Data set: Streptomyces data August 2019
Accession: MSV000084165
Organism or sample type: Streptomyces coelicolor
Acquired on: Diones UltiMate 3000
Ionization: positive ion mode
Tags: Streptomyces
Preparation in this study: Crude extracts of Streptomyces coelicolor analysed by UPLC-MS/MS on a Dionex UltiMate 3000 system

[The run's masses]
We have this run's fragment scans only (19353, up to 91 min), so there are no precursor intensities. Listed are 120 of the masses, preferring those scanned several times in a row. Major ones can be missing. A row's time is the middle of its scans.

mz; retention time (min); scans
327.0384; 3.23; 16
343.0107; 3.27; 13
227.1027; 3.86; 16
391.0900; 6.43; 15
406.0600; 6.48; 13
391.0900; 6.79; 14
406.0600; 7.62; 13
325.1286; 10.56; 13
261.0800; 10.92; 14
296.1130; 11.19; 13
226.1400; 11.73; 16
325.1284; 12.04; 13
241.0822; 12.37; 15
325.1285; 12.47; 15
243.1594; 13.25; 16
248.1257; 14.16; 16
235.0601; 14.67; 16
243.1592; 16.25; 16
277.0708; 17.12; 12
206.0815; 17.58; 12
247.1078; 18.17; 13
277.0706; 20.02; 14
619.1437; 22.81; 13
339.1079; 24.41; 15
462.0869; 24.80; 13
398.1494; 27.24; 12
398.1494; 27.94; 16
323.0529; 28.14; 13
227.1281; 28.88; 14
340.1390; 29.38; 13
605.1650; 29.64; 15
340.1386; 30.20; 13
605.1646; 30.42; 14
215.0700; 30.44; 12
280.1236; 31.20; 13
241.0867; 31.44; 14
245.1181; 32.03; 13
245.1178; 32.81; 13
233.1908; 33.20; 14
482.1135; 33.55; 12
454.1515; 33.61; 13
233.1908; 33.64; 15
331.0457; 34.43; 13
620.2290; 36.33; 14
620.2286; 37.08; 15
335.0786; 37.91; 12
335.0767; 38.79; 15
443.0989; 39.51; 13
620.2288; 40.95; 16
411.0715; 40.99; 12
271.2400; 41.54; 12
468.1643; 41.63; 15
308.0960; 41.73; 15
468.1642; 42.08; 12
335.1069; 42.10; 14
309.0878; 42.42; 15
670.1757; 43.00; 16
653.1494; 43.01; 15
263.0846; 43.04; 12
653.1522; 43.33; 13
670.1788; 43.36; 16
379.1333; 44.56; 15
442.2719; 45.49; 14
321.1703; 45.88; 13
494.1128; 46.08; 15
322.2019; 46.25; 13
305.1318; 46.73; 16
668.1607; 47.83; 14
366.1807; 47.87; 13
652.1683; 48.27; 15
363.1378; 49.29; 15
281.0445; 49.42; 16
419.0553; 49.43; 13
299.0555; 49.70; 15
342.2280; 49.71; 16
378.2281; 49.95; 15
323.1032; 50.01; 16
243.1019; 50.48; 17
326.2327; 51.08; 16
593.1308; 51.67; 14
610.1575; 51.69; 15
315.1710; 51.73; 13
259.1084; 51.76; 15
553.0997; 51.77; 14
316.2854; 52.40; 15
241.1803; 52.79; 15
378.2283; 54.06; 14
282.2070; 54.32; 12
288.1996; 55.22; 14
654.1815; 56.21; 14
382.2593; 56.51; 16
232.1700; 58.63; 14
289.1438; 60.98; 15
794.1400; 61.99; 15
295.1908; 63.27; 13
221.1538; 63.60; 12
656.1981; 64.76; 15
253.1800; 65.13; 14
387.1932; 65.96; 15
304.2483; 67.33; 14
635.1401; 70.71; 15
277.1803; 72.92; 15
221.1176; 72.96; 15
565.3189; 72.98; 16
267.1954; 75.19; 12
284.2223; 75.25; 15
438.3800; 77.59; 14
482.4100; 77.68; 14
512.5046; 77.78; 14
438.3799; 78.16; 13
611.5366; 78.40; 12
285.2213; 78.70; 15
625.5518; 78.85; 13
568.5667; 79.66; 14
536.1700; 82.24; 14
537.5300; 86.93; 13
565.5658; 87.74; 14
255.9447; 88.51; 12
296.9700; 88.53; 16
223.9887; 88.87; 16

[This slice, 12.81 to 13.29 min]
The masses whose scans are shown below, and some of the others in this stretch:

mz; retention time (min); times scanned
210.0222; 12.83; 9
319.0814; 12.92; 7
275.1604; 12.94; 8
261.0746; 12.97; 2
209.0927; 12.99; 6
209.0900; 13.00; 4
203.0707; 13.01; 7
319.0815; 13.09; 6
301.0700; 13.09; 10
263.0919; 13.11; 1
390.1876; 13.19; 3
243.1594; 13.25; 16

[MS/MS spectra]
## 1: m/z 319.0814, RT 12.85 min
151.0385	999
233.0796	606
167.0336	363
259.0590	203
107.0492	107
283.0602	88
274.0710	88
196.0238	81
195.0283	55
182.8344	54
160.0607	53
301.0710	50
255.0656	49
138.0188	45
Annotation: Likely Octoketide 4b, Cc1cc(O)cc2c1C(=O)CC(O)(Cc1cc(=O)cc(O)o1)O2 (C16H14O7, [M+H]+). (p = 0.79).
Ranked candidates for C16H14O7 [M+H]+: Octoketide 4b, Cc1cc(O)cc2c1C(=O)CC(O)(Cc1cc(=O)cc(O)o1)O2 0.79; Lecanoric Acid, Cc1cc(OC(=O)c2c(C)cc(O)cc2O)cc(O)c1C(=O)O 0.05; something else 0.16
Fragment ions: 107.0492: C7H7O+; 151.0385: C8H7O3+ (loss of C8H8O4); 167.0336: C8H7O4+ (loss of C8H8O3); 195.0283: C9H7O5+ (loss of C7H8O2); 233.0796: C13H13O4+ (loss of C3H2O3); 255.0656: C15H11O4+ (loss of CH2O2 + H2O); 259.0590: C14H11O5+ (loss of C2H4O2); 283.0602: C16H11O5+ (loss of 2 H2O); 301.0710: C16H13O6+ (loss of H2O)

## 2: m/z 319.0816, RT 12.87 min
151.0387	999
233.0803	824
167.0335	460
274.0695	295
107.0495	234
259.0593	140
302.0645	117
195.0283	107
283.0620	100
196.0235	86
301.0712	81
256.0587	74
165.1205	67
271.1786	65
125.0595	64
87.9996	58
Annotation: Likely Octoketide 4b, Cc1cc(O)cc2c1C(=O)CC(O)(Cc1cc(=O)cc(O)o1)O2 (C16H14O7, [M+H]+). (p = 0.78).
Ranked candidates for C16H14O7 [M+H]+: Octoketide 4b, Cc1cc(O)cc2c1C(=O)CC(O)(Cc1cc(=O)cc(O)o1)O2 0.78; Lecanoric Acid, Cc1cc(OC(=O)c2c(C)cc(O)cc2O)cc(O)c1C(=O)O 0.05; something else 0.17
Fragment ions: 107.0495: C7H7O+; 125.0595: C7H9O2+ (loss of C9H6O5); 151.0387: C8H7O3+ (loss of C8H8O4); 167.0335: C8H7O4+ (loss of C8H8O3); 195.0283: C9H7O5+ (loss of C7H8O2); 233.0803: C13H13O4+ (loss of C3H2O3); 259.0593: C14H11O5+ (loss of C2H4O2); 301.0712: C16H13O6+ (loss of H2O)

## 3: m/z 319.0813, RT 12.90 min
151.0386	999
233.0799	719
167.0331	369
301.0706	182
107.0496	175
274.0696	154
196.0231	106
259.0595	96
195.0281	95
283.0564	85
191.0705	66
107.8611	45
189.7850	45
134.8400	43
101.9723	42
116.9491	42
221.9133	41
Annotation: Likely Octoketide 4b, Cc1cc(O)cc2c1C(=O)CC(O)(Cc1cc(=O)cc(O)o1)O2 (C16H14O7, [M+H]+). (p = 0.78).
Ranked candidates for C16H14O7 [M+H]+: Octoketide 4b, Cc1cc(O)cc2c1C(=O)CC(O)(Cc1cc(=O)cc(O)o1)O2 0.78; Lecanoric Acid, Cc1cc(OC(=O)c2c(C)cc(O)cc2O)cc(O)c1C(=O)O 0.05; something else 0.17
Fragment ions: 107.0496: C7H7O+; 151.0386: C8H7O3+ (loss of C8H8O4); 167.0331: C8H7O4+ (loss of C8H8O3); 191.0705: C11H11O3+ (loss of C5H4O4); 195.0281: C9H7O5+ (loss of C7H8O2); 233.0799: C13H13O4+ (loss of C3H2O3); 259.0595: C14H11O5+ (loss of C2H4O2); 301.0706: C16H13O6+ (loss of H2O)

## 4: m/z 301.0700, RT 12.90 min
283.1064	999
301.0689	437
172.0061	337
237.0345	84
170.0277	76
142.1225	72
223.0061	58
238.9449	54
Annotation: Best ion formula, uncertain: C16H13O6+. This scan alone may not settle the call. Some main peaks are unassigned, so the spectrum may be mixed.

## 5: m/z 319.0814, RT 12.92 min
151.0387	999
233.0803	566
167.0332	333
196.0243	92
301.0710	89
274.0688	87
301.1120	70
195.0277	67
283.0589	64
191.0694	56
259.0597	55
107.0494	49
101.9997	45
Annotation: Likely Octoketide 4b, Cc1cc(O)cc2c1C(=O)CC(O)(Cc1cc(=O)cc(O)o1)O2 (C16H14O7, [M+H]+). (p = 0.79).
Ranked candidates for C16H14O7 [M+H]+: Octoketide 4b, Cc1cc(O)cc2c1C(=O)CC(O)(Cc1cc(=O)cc(O)o1)O2 0.79; Lecanoric Acid, Cc1cc(OC(=O)c2c(C)cc(O)cc2O)cc(O)c1C(=O)O 0.05; something else 0.16
Fragment ions: 107.0494: C7H7O+; 151.0387: C8H7O3+ (loss of C8H8O4); 167.0332: C8H7O4+ (loss of C8H8O3); 191.0694: C11H11O3+ (loss of C5H4O4); 195.0277: C9H7O5+ (loss of C7H8O2); 233.0803: C13H13O4+ (loss of C3H2O3); 259.0597: C14H11O5+ (loss of C2H4O2); 283.0589: C16H11O5+ (loss of 2 H2O); 301.0710: C16H13O6+ (loss of H2O)

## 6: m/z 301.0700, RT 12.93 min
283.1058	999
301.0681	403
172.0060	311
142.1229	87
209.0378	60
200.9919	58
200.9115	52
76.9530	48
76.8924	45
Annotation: Composition C16H13O6+; not identified further. This scan alone may not settle the call. Some main peaks are unassigned, so the spectrum may be mixed.

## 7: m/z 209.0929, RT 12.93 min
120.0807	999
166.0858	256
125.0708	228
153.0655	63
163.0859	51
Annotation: Tentatively N-carbamoylphenylalanine, NC(=O)NC(Cc1ccccc1)C(=O)O (C10H12N2O3, [M+H]+). (p = 0.69). Class: Carboxylic acids and derivatives.
Ranked candidates for C10H12N2O3 [M+H]+: N-carbamoylphenylalanine, NC(=O)NC(Cc1ccccc1)C(=O)O 0.69; something else 0.31
Fragment ions: 120.0807: C8H10N+ (loss of C2H3NO3); 125.0708: C6H9N2O+ (loss of C4H4O2); 153.0655: C7H9N2O2+ (loss of C3H4O); 163.0859: C9H11N2O+ (loss of CH2O2); 166.0858: C9H12NO2+ (loss of HNCO)

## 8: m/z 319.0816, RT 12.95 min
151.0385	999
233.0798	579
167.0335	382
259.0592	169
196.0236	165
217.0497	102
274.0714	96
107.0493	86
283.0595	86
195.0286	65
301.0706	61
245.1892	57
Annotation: Likely Octoketide 4b, Cc1cc(O)cc2c1C(=O)CC(O)(Cc1cc(=O)cc(O)o1)O2 (C16H14O7, [M+H]+). (p = 0.79).
Ranked candidates for C16H14O7 [M+H]+: Octoketide 4b, Cc1cc(O)cc2c1C(=O)CC(O)(Cc1cc(=O)cc(O)o1)O2 0.79; Lecanoric Acid, Cc1cc(OC(=O)c2c(C)cc(O)cc2O)cc(O)c1C(=O)O 0.05; something else 0.16
Fragment ions: 107.0493: C7H7O+; 151.0385: C8H7O3+ (loss of C8H8O4); 167.0335: C8H7O4+ (loss of C8H8O3); 195.0286: C9H7O5+ (loss of C7H8O2); 217.0497: C12H9O4+ (loss of C4H6O3); 233.0798: C13H13O4+ (loss of C3H2O3); 259.0592: C14H11O5+ (loss of C2H4O2); 283.0595: C16H11O5+ (loss of 2 H2O); 301.0706: C16H13O6+ (loss of H2O)

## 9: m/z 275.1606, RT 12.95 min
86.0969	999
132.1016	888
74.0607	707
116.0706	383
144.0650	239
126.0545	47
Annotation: Ion C12H23N2O5+, likely [M+H]+ of C12H22N2O5; structure open. (p = 1.00). Class: Carboxylic acids and derivatives.
Fragment ions: 74.0607: C3H8NO+; 86.0969: C5H12N+ (loss of C7H11NO5); 116.0706: C5H10NO2+ (loss of C7H13NO3); 126.0545: C6H8NO2+ (loss of C6H15NO3); 132.1016: C6H14NO2+ (loss of C6H9NO3); 144.0650: C6H10NO3+ (loss of C6H13NO2)

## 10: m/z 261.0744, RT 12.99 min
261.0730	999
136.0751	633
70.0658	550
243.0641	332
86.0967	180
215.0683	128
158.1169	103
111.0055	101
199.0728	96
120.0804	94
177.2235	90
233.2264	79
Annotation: Neutral losses: H2O to 243.0641, CH2O2 to 215.0683. Formula candidates: C8H14N4O4P+ 0.68. The first would be C8H13N4O4P as [M+H]+. If C8H14N4O4P+: peaks explained: 243.0641 C8H12N4O3P+, 86.0967 C5H12N+, 70.0658 C4H8N+.

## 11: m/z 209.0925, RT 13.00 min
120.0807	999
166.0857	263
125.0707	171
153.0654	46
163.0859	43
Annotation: Tentatively N-carbamoylphenylalanine, NC(=O)NC(Cc1ccccc1)C(=O)O (C10H12N2O3, [M+H]+). (p = 0.69). Class: Carboxylic acids and derivatives.
Ranked candidates for C10H12N2O3 [M+H]+: N-carbamoylphenylalanine, NC(=O)NC(Cc1ccccc1)C(=O)O 0.69; something else 0.31
Fragment ions: 120.0807: C8H10N+ (loss of C2H3NO3); 125.0707: C6H9N2O+ (loss of C4H4O2); 153.0654: C7H9N2O2+ (loss of C3H4O); 163.0859: C9H11N2O+ (loss of CH2O2); 166.0857: C9H12NO2+ (loss of HNCO)

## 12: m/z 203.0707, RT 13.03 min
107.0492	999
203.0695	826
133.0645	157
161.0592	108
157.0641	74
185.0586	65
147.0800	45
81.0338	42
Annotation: Composition C12H11O3+; not identified further. (p = 1.00).
Fragment ions: 81.0338: C5H5O+ (loss of C7H6O2); 107.0492: C7H7O+ (loss of C5H4O2); 133.0645: C9H9O+ (loss of C3H2O2); 147.0800: C10H11O+ (loss of C2O2); 157.0641: C11H9O+ (loss of CH2O2); 161.0592: C10H9O2+ (loss of C2H2O); 185.0586: C12H9O2+ (loss of H2O); 203.0695: C12H11O3+ (precursor)

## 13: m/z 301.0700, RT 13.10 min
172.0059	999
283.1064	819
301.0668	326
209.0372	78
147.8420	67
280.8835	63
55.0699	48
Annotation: Best ion formula, uncertain: C16H13O6+. This scan alone may not settle the call. Some main peaks are unassigned, so the spectrum may be mixed.

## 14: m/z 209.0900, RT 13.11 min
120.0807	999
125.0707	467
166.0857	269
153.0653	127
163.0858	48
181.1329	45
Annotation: Small ions: 120.0807 C8H10N+. Possible markers: 120.0807 (phenylalanine immonium). Formula candidates: C8H14N2NaO3+ 0.09.

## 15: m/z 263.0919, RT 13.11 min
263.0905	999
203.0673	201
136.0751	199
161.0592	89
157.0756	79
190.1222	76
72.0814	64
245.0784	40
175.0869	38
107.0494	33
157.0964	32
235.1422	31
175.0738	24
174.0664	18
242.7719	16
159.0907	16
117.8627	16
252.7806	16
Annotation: Best ion formula, uncertain: C14H15O5+.

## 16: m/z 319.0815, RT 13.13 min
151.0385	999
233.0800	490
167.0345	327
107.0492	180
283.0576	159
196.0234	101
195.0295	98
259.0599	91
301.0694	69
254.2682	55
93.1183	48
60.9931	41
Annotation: Likely Octoketide 4b, Cc1cc(O)cc2c1C(=O)CC(O)(Cc1cc(=O)cc(O)o1)O2 (C16H14O7, [M+H]+). (p = 0.78).
Ranked candidates for C16H14O7 [M+H]+: Octoketide 4b, Cc1cc(O)cc2c1C(=O)CC(O)(Cc1cc(=O)cc(O)o1)O2 0.78; Lecanoric Acid, Cc1cc(OC(=O)c2c(C)cc(O)cc2O)cc(O)c1C(=O)O 0.05; something else 0.17
Fragment ions: 107.0492: C7H7O+; 151.0385: C8H7O3+ (loss of C8H8O4); 167.0345: C8H7O4+ (loss of C8H8O3); 195.0295: C9H7O5+ (loss of C7H8O2); 233.0800: C13H13O4+ (loss of C3H2O3); 259.0599: C14H11O5+ (loss of C2H4O2); 301.0694: C16H13O6+ (loss of H2O)

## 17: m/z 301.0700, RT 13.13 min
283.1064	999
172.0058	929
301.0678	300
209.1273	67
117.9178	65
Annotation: Best ion formula, uncertain: C16H13O6+. This scan alone may not settle the call. Some main peaks are unassigned, so the spectrum may be mixed.

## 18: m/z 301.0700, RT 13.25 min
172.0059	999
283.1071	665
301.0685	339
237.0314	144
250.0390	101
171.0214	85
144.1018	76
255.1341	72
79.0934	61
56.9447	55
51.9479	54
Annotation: Best ion formula, uncertain: C16H13O6+. This scan alone may not settle the call. Some main peaks are unassigned, so the spectrum may be mixed.

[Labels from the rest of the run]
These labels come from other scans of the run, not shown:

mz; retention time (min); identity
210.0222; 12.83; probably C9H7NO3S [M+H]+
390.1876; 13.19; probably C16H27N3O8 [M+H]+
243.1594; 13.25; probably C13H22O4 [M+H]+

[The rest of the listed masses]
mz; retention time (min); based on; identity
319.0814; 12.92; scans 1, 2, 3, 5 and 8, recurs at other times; likely Octoketide 4b, C16H14O7 [M+H]+ (perhaps background, or a peak's tail)
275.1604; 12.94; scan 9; probably C12H22N2O5 [M+H]+
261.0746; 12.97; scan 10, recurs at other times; no label (perhaps background, or a peak's tail)
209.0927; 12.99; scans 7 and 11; tentatively N-carbamoylphenylalanine, C10H12N2O3 [M+H]+
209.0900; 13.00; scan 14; no label
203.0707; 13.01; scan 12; C12H11O3+
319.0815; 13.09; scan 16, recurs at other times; likely Octoketide 4b, C16H14O7 [M+H]+ (perhaps background, or a peak's tail)
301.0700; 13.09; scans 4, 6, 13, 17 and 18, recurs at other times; tentatively C16H13O6+ (the spectrum may be mixed) (perhaps background, or a peak's tail)
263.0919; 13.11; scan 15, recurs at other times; tentatively C14H15O5+ (perhaps background, or a peak's tail)